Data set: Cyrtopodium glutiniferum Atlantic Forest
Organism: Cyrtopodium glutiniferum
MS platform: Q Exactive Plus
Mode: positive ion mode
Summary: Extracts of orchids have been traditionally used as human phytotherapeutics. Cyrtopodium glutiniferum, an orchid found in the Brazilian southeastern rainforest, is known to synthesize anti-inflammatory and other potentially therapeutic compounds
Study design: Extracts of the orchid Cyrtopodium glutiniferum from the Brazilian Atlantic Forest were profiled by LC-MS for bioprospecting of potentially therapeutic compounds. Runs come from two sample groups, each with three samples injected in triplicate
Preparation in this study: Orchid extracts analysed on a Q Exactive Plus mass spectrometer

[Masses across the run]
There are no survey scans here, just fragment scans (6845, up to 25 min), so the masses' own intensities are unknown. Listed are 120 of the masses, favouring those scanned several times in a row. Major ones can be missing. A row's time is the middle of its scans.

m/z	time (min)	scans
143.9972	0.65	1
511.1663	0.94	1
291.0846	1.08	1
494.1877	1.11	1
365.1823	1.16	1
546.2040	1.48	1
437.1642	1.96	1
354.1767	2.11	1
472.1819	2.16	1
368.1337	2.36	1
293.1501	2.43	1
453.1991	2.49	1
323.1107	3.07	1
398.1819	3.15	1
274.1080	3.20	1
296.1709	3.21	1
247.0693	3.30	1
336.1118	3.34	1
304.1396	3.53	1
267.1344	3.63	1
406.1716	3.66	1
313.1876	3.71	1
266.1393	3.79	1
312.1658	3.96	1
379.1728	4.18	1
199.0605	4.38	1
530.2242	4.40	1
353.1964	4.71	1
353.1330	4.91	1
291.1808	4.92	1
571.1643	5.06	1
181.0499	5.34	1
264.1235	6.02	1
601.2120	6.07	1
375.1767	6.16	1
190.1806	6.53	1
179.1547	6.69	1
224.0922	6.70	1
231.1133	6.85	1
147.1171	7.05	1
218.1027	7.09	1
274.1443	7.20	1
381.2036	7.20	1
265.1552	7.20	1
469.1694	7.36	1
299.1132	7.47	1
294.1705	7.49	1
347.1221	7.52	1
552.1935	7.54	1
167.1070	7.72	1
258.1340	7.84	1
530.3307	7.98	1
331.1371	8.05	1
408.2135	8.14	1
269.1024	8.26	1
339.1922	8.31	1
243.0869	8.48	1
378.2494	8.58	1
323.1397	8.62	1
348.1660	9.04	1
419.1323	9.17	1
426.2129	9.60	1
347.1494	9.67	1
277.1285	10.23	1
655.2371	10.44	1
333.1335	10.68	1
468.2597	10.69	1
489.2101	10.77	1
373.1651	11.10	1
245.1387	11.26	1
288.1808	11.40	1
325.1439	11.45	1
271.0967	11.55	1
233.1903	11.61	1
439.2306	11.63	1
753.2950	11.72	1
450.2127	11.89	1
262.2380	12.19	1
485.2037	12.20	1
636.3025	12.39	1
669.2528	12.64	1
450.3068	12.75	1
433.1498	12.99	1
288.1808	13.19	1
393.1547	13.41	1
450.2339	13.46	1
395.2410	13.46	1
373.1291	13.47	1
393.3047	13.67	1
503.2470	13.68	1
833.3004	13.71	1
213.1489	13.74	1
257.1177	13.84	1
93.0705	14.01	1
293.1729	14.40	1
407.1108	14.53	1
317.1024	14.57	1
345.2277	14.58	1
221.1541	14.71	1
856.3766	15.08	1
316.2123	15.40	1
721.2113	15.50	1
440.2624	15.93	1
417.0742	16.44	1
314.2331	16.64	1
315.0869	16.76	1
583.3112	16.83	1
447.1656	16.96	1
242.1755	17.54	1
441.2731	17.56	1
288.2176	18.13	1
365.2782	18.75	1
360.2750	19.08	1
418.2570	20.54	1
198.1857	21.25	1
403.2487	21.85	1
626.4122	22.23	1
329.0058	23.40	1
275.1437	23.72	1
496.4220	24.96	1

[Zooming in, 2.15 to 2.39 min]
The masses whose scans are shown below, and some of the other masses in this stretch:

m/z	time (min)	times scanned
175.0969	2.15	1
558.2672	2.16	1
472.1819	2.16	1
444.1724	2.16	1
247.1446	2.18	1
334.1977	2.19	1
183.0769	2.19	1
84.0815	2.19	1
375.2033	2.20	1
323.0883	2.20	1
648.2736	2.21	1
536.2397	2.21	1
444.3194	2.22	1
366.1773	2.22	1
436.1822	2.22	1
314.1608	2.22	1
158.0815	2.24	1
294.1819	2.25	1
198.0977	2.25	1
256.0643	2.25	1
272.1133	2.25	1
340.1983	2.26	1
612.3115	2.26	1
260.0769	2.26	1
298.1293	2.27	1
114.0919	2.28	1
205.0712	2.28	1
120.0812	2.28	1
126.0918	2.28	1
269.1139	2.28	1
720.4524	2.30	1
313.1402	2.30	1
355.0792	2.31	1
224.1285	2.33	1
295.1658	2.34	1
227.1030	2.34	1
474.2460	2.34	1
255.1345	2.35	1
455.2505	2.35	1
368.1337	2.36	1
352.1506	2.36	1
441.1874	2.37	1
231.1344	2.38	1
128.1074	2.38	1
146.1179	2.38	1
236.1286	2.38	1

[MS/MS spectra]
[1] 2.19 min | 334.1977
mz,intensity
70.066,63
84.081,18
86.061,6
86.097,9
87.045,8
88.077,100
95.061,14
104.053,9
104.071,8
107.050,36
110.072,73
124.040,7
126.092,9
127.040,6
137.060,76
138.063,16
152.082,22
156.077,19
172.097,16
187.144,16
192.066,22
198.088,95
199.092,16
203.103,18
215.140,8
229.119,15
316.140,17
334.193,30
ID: By mass alone: 156.077 C6H10N3O2+, 127.040 C6H7O3+, 126.092 C7H12NO+, 124.040 C6H6NO2+, 110.072 C5H8N3+, 107.050 C7H7O+, 104.071 C4H10NO2+, 95.061 C5H7N2+, 88.077 C4H10NO+, 87.045 C4H7O2+, 86.097 C5H12N+, 86.061 C4H8NO+, 84.081 C5H10N+, 70.066 C4H8N+. Tentative formulas, best first: C14H28N3O6+, score 0.26. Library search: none.

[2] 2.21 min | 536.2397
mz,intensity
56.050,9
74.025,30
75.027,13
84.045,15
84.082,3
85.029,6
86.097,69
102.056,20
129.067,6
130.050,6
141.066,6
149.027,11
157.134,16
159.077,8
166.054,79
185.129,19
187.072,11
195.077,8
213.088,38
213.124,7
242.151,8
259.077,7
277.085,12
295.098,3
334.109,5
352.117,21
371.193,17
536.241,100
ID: Ion C21H38N5O9S+, likely [M+H]+ of C21H37N5O9S; structure open. Confidence 0.95. Likely class: Polypeptides.
Assigned peaks:
  56.050 C3H6N+
  74.025 C2H4NO2+
  84.045 C4H6NO+
  85.029 C4H5O2+
  86.097 C5H12N+
  102.056 C4H8NO2+
  129.067 C5H9N2O2+
  130.050 C5H8NO3+
  141.066 C6H9N2O2+
  149.027 C5H9O3S+
  157.134 C8H17N2O+
  159.077 C6H11N2O3+
  166.054 C5H12NO3S+
  185.129 C9H17N2O2+
  187.072 C7H11N2O4+
  195.077 C9H11N2O3+
  213.088 C9H13N2O4+
  213.124 C10H17N2O3+
  242.151 C11H20N3O3+
  334.109 C12H20N3O6S+
  371.193 C16H27N4O6+
  536.241 precursor

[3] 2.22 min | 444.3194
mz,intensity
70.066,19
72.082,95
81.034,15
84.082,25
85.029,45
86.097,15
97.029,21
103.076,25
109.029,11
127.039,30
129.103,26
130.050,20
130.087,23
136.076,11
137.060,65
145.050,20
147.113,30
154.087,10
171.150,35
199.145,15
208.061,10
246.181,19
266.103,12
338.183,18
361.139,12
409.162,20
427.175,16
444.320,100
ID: Ion C21H42N5O5+, likely [M+H]+ of C21H41N5O5; structure open. Confidence 0.99. Likely class: Polypeptides.
Assigned peaks:
  70.066 C4H8N+
  72.082 C4H10N+
  81.034 C5H5O+
  84.082 C5H10N+
  85.029 C4H5O2+
  86.097 C5H12N+
  97.029 C5H5O2+
  103.076 C5H11O2+
  109.029 C6H5O2+
  127.039 C6H7O3+
  129.103 C6H13N2O+
  130.050 C5H8NO3+
  130.087 C6H12NO2+
  136.076 C8H10NO+
  137.060 C8H9O2+
  145.050 C6H9O4+
  147.113 C6H15N2O2+
  154.087 C8H12NO2+
  171.150 C9H19N2O+
  199.145 C10H19N2O2+
  208.061 C10H10NO4+
  444.320 precursor
Ranked candidates for C21H41N5O5 [M+H]+:
  CC(C)C(N)C(=O)NC(C(=O)NC(C(=O)NC(CCCCN)C(=O)O)C(C)C)C(C)C (in silico), p=0.10
  not listed, p=0.90

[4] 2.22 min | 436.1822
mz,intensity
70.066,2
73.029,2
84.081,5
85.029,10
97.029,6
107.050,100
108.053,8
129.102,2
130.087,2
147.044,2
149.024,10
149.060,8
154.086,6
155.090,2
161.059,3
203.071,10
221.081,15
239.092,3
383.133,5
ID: Ion C18H30NO11+, likely [M+NH4]+ of C18H26O11; structure open. Confidence 0.98.
Assigned peaks:
  85.029 C4H5O2+
  97.029 C5H5O2+
  107.050 C7H7O+
  149.024 C8H5O3+
  149.060 C9H9O2+
  154.086 C8H12NO2+
  203.071 C12H11O3+

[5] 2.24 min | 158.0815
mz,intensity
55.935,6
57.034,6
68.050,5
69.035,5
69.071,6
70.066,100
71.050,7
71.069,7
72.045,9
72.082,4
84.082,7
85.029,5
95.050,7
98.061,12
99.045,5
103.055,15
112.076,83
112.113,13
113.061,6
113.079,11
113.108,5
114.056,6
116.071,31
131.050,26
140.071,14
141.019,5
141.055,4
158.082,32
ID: Ion formula C7H12NO3+; adduct and structure open. Confidence 1.00. Likely class: Carboxylic acids and derivatives.
Assigned peaks:
  57.034 C3H5O+
  68.050 C4H6N+ loss of C3H6O3
  69.035 C4H5O+ loss of C3H7NO2
  69.071 C5H9+ loss of C2H3NO3
  70.066 C4H8N+ loss of C3H4O3
  71.050 C4H7O+ loss of C3H5NO2
  72.045 C3H6NO+ loss of C4H6O2
  72.082 C4H10N+ loss of C3H2O3
  84.082 C5H10N+ loss of C2H2O3
  85.029 C4H5O2+ loss of C3H7NO
  95.050 C6H7O+ loss of CH5NO2
  98.061 C5H8NO+ loss of C2H4O2
  99.045 C5H7O2+ loss of C2H5NO
  112.076 C6H10NO+ loss of CH2O2
  113.061 C6H9O2+ loss of CH3NO
  114.056 C5H8NO2+ loss of C2H4O
  116.071 C5H10NO2+ loss of C2H2O
  140.071 C7H10NO2+ loss of H2O
  141.055 C7H9O3+ loss of NH3
  158.082 precursor

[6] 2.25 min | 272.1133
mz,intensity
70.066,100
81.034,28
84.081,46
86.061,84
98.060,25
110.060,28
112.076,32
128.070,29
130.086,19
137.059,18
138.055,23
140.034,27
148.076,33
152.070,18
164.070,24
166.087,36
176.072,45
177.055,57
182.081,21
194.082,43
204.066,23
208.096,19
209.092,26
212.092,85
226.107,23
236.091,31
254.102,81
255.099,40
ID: Ion formula C12H18NO6+; adduct and structure open. Confidence 0.99.
Assigned peaks:
  70.066 C4H8N+
  81.034 C5H5O+
  84.081 C5H10N+
  86.061 C4H8NO+
  98.060 C5H8NO+
  110.060 C6H8NO+
  112.076 C6H10NO+
  128.070 C6H10NO2+
  130.086 C6H12NO2+
  137.059 C8H9O2+
  138.055 C7H8NO2+
  140.034 C6H6NO3+
  148.076 C9H10NO+
  166.087 C9H12NO2+
  176.072 C10H10NO2+
  177.055 C10H9O3+
  194.082 C10H12NO3+ loss of C2H6O3
  204.066 C11H10NO3+
  212.092 C10H14NO4+ loss of C2H4O2

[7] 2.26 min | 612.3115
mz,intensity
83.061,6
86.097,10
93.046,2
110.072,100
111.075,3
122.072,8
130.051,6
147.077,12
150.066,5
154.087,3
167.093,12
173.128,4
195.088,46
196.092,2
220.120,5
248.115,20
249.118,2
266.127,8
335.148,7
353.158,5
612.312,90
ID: Ion C25H42N9O9+, likely [M+H]+ of C25H41N9O9; structure open. Confidence 0.99.
Assigned peaks:
  83.061 C4H7N2+
  86.097 C5H12N+
  110.072 C5H8N3+
  122.072 C6H8N3+
  130.051 C5H8NO3+
  147.077 C5H11N2O3+
  150.066 C7H8N3O+
  167.093 C7H11N4O+
  220.120 C10H14N5O+
  266.127 C11H16N5O3+
  335.148 C14H19N6O4+
  353.158 C13H25N2O9+
  612.312 precursor

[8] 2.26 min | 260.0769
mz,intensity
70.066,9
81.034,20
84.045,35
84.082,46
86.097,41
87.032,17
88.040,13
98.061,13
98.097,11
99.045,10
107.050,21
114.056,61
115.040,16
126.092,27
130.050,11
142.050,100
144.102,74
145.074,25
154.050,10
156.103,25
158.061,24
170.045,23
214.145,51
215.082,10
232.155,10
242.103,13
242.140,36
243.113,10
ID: Formula only (level 4): C10H13NO7, [M+H]+.
Assigned peaks:
  70.066 C4H8N+
  81.034 C5H5O+
  84.045 C4H6NO+
  84.082 C5H10N+
  88.040 C3H6NO2+
  98.061 C5H8NO+
  98.097 C6H12N+
  99.045 C5H7O2+
  107.050 C7H7O+
  114.056 C5H8NO2+
  115.040 C5H7O3+
  126.092 C7H12NO+
  130.050 C5H8NO3+
  142.050 C6H8NO3+
  144.102 C7H14NO2+
  154.050 C7H8NO3+
  170.045 C7H8NO4+ loss of C3H6O3

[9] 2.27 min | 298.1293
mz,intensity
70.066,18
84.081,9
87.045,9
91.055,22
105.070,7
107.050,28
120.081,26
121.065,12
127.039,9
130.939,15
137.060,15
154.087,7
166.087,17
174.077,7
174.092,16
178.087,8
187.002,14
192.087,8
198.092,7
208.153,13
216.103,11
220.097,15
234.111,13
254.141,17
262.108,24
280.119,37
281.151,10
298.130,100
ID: Ion C14H20NO6+, likely [M+H]+ of C14H19NO6; structure open. Confidence 0.84.
Assigned peaks:
  70.066 C4H8N+
  84.081 C5H10N+
  87.045 C4H7O2+
  91.055 C7H7+
  105.070 C8H9+
  107.050 C7H7O+
  120.081 C8H10N+
  121.065 C8H9O+
  127.039 C6H7O3+
  137.060 C8H9O2+
  154.087 C8H12NO2+
  166.087 C9H12NO2+
  174.077 C7H12NO4+
  174.092 C11H12NO+
  178.087 C10H12NO2+
  198.092 C13H12NO+
  216.103 C13H14NO2+
  220.097 C12H14NO3+ loss of C2H6O3
  254.141 C13H20NO4+ loss of CO2
  262.108 C14H16NO4+ loss of 2 H2O
  280.119 C14H18NO5+ loss of H2O
  298.130 precursor
Ranked candidates for C14H19NO6 [M+H]+:
  O=C(O)CCCC(NCCc1ccc(O)c(O)c1)C(=O)O, p=0.20
  O=C(O)C(Cc1ccccc1)NC1OC(CO)C(O)C1O, p=0.03
  O=C(O)C(Cc1ccccc1)NCC1(O)OCC(O)C1O, p=0.03
  not listed, p=0.74

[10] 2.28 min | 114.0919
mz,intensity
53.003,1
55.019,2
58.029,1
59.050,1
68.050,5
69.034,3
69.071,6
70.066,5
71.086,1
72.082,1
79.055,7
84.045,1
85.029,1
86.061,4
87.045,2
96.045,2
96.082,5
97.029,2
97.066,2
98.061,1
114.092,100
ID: Ion formula C6H12NO+; adduct and structure open. Confidence 1.00.
Assigned peaks:
  53.003 C3HO+
  55.019 C3H3O+ loss of C3H9N
  58.029 C2H4NO+ loss of C4H8
  59.050 C3H7O+ loss of C3H5N
  68.050 C4H6N+ loss of C2H6O
  69.034 C4H5O+ loss of C2H7N
  69.071 C5H9+ loss of CH3NO
  70.066 C4H8N+ loss of C2H4O
  71.086 C5H11+ loss of HNCO
  72.082 C4H10N+ loss of C2H2O
  79.055 C6H7+ loss of H2O + NH3
  84.045 C4H6NO+ loss of C2H6
  86.061 C4H8NO+ loss of C2H4
  96.082 C6H10N+ loss of H2O
  97.066 C6H9O+ loss of NH3
  98.061 C5H8NO+ loss of CH4
  114.092 precursor

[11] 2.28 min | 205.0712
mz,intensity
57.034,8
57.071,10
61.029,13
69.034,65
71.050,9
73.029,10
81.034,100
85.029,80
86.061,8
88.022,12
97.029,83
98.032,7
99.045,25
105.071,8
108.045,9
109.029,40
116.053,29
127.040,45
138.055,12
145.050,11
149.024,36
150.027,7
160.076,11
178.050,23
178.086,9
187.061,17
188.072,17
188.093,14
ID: Ion formula C8H13O6+; adduct and structure open. Confidence 0.99.
Assigned peaks:
  57.034 C3H5O+
  57.071 C4H9+
  61.029 C2H5O2+
  69.034 C4H5O+
  71.050 C4H7O+
  73.029 C3H5O2+
  81.034 C5H5O+
  85.029 C4H5O2+
  97.029 C5H5O2+
  99.045 C5H7O2+
  109.029 C6H5O2+
  127.040 C6H7O3+ loss of C2H6O3
  145.050 C6H9O4+ loss of C2H4O2
  187.061 C8H11O5+ loss of H2O

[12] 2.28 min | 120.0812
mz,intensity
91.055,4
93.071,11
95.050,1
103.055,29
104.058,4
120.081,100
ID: Ion formula C8H10N+; adduct and structure open. Confidence 1.00.
Assigned peaks:
  91.055 C7H7+ loss of CH3N
  93.071 C7H9+ loss of HCN
  103.055 C8H7+ loss of NH3
  120.081 precursor

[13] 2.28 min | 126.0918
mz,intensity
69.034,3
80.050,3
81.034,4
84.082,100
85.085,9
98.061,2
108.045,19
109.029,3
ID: Best ion formula, uncertain: C7H12NO+. Confidence 0.89.
Assigned peaks:
  84.082 C5H10N+ loss of C2H2O

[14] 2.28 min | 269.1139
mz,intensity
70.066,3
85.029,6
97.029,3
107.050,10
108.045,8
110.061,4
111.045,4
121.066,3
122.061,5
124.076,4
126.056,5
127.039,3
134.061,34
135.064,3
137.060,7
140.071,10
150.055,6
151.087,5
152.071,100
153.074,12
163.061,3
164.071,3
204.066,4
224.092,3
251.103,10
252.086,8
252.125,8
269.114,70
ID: Ion C12H17N2O5+, likely [M+H]+ of C12H16N2O5; structure open. Confidence 0.93.
Assigned peaks:
  85.029 C4H5O2+
  107.050 C7H7O+
  108.045 C6H6NO+
  122.061 C7H8NO+
  124.076 C7H10NO+
  126.056 C6H8NO2+
  134.061 C8H8NO+
  137.060 C8H9O2+
  140.071 C7H10NO2+
  150.055 C8H8NO2+
  151.087 C8H11N2O+
  152.071 C8H10NO2+
  204.066 C11H10NO3+
  251.103 C12H15N2O4+ loss of H2O
  269.114 precursor
Ranked candidates for C12H16N2O5 [M+H]+:
  Cc1ncc(CO)c(CNC(=O)CCC(=O)O)c1O (in silico), p=0.12
  not listed, p=0.88

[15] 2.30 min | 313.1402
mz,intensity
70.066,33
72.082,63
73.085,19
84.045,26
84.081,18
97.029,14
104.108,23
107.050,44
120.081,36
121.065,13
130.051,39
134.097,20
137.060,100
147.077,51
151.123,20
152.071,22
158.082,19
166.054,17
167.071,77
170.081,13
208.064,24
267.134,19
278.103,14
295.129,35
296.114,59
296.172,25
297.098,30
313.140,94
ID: Ion C14H21N2O6+, likely [M+H]+ of C14H20N2O6; structure open. Confidence 0.77.
Assigned peaks:
  70.066 C4H8N+
  72.082 C4H10N+
  84.045 C4H6NO+
  84.081 C5H10N+
  97.029 C5H5O2+
  104.108 C5H14NO+
  107.050 C7H7O+
  120.081 C8H10N+
  121.065 C8H9O+
  130.051 C5H8NO3+
  134.097 C9H12N+
  137.060 C8H9O2+
  147.077 C5H11N2O3+
  151.123 C9H15N2+
  152.071 C8H10NO2+
  158.082 C7H12NO3+
  166.054 C11H6N2+•
  167.071 C9H11O3+
  170.081 C8H12NO3+
  208.064 C13H8N2O+•
  278.103 C14H16NO5+ loss of H2O + NH3
  296.114 C14H18NO6+ loss of NH3
  313.140 precursor
Ranked candidates for C14H20N2O6 [M+H]+:
  COc1cc(CNC(CCC(N)=O)C(=O)O)cc(OC)c1O, p=0.10
  not listed, p=0.90

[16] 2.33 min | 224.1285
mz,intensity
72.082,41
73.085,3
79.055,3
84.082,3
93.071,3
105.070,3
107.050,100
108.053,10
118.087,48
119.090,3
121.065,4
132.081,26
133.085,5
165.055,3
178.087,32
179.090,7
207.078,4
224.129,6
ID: Ion formula C12H18NO3+; adduct and structure open. Confidence 1.00. Likely class: Carboxylic acids and derivatives.
Assigned peaks:
  72.082 C4H10N+
  107.050 C7H7O+
  118.087 C5H12NO2+
  132.081 C9H10N+ loss of C3H8O3
  178.087 C10H12NO2+ loss of C2H6O
  224.129 precursor

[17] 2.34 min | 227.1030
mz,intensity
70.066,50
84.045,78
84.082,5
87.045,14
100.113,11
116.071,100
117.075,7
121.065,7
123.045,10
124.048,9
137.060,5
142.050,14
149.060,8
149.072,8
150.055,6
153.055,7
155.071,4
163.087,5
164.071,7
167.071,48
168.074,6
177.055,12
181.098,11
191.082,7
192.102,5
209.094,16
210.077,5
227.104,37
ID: Ion C10H15N2O4+, likely [M+H]+ of C10H14N2O4; structure open. Confidence 0.90. Likely class: Carboxylic acids and derivatives.
Assigned peaks:
  70.066 C4H8N+
  84.045 C4H6NO+
  84.082 C5H10N+
  87.045 C4H7O2+
  116.071 C5H10NO2+
  121.065 C8H9O+
  123.045 C7H7O2+
  137.060 C8H9O2+ loss of C2H6N2O2
  142.050 C6H8NO3+ loss of C4H7NO
  149.060 C9H9O2+ loss of CH6N2O2
  149.072 C8H9N2O+ loss of C2H6O3
  150.055 C8H8NO2+ loss of C2H7NO2
  153.055 C8H9O3+ loss of C2H6N2O
  155.071 C8H11O3+ loss of C2H4N2O
  163.087 C9H11N2O+ loss of CH2O2 + H2O
  164.071 C9H10NO2+ loss of CH5NO2
  167.071 C9H11O3+ loss of CH4N2O
  181.098 C9H13N2O2+ loss of CH2O2
  191.082 C10H11N2O2+ loss of 2 H2O
  209.094 C10H13N2O3+ loss of H2O
  210.077 C10H12NO4+ loss of NH3
  227.104 precursor

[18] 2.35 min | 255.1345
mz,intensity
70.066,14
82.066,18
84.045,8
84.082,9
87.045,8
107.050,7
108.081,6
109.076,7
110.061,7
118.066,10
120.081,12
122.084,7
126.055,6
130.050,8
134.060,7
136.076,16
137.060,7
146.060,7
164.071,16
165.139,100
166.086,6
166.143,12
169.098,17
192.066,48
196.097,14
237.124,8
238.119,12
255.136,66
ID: Ion formula C12H19N2O4+; adduct and structure open. Confidence 0.98.
Assigned peaks:
  70.066 C4H8N+
  82.066 C5H8N+
  84.045 C4H6NO+
  84.082 C5H10N+
  87.045 C4H7O2+
  107.050 C7H7O+
  108.081 C7H10N+
  109.076 C6H9N2+
  110.061 C6H8NO+
  118.066 C8H8N+
  120.081 C8H10N+
  126.055 C6H8NO2+
  130.050 C5H8NO3+
  134.060 C8H8NO+
  136.076 C8H10NO+
  137.060 C8H9O2+
  146.060 C9H8NO+
  164.071 C9H10NO2+ loss of C3H9NO2
  165.139 C10H17N2+ loss of C2H2O4
  166.086 C9H12NO2+ loss of C3H7NO2
  169.098 C8H13N2O2+ loss of C4H6O2
  192.066 C10H10NO3+
  196.097 C10H14NO3+ loss of C2H5NO
  237.124 C12H17N2O3+ loss of H2O
  255.136 precursor

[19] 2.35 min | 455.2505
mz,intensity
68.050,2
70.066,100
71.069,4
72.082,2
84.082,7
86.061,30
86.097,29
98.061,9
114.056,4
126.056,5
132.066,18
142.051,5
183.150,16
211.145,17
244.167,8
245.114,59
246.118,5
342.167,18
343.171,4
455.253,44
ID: Ion C21H35N4O7+, likely [M+H]+ of C21H34N4O7; structure open. Confidence 1.00.
Assigned peaks:
  70.066 C4H8N+
  84.082 C5H10N+
  86.061 C4H8NO+
  86.097 C5H12N+
  98.061 C5H8NO+
  114.056 C5H8NO2+
  126.056 C6H8NO2+
  132.066 C5H10NO3+
  142.051 C6H8NO3+
  183.150 C10H19N2O+
  211.145 C11H19N2O2+
  244.167 C11H22N3O3+
  245.114 C10H17N2O5+
  342.167 C15H24N3O6+
  455.253 precursor

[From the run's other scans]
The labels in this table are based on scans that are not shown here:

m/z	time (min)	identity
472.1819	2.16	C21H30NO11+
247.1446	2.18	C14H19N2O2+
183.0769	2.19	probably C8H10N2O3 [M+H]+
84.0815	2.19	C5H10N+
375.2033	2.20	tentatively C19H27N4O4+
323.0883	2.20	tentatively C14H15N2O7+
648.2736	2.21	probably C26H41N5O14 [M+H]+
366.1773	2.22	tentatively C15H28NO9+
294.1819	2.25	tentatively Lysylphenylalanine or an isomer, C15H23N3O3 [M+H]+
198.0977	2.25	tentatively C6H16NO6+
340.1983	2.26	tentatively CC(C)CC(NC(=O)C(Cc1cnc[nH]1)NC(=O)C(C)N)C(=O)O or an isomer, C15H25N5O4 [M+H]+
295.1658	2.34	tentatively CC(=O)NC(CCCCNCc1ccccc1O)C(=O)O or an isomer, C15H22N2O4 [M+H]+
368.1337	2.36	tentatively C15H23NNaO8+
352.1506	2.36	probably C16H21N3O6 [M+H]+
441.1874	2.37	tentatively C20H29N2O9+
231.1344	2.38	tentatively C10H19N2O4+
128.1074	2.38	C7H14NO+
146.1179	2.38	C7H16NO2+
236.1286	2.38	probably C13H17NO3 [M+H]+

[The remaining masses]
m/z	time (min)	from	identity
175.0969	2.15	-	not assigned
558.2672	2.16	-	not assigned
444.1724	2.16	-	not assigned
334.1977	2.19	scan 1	not assigned
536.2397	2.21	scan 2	probably C21H37N5O9S [M+H]+
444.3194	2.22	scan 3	probably C21H41N5O5 [M+H]+
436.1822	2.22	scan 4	probably C18H26O11 [M+NH4]+
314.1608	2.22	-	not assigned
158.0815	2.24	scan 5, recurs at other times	C7H12NO3+ (perhaps background, or a peak's tail)
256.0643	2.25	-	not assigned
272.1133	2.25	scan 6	C12H18NO6+
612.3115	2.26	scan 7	probably C25H41N9O9 [M+H]+
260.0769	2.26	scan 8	probably C10H13NO7 [M+H]+
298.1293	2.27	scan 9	probably C14H19NO6 [M+H]+
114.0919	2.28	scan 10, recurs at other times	C6H12NO+ (perhaps background, or a peak's tail)
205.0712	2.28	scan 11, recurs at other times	C8H13O6+ (perhaps background, or a peak's tail)
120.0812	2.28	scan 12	C8H10N+
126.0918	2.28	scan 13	tentatively C7H12NO+
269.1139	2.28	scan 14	probably C12H16N2O5 [M+H]+
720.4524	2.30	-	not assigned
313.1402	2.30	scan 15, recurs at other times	probably C14H20N2O6 [M+H]+ (perhaps background, or a peak's tail)
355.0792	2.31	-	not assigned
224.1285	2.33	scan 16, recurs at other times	C12H18NO3+ (perhaps background, or a peak's tail)
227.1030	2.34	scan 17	probably C10H14N2O4 [M+H]+
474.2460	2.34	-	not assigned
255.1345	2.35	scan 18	C12H19N2O4+
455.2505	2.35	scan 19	probably C21H34N4O7 [M+H]+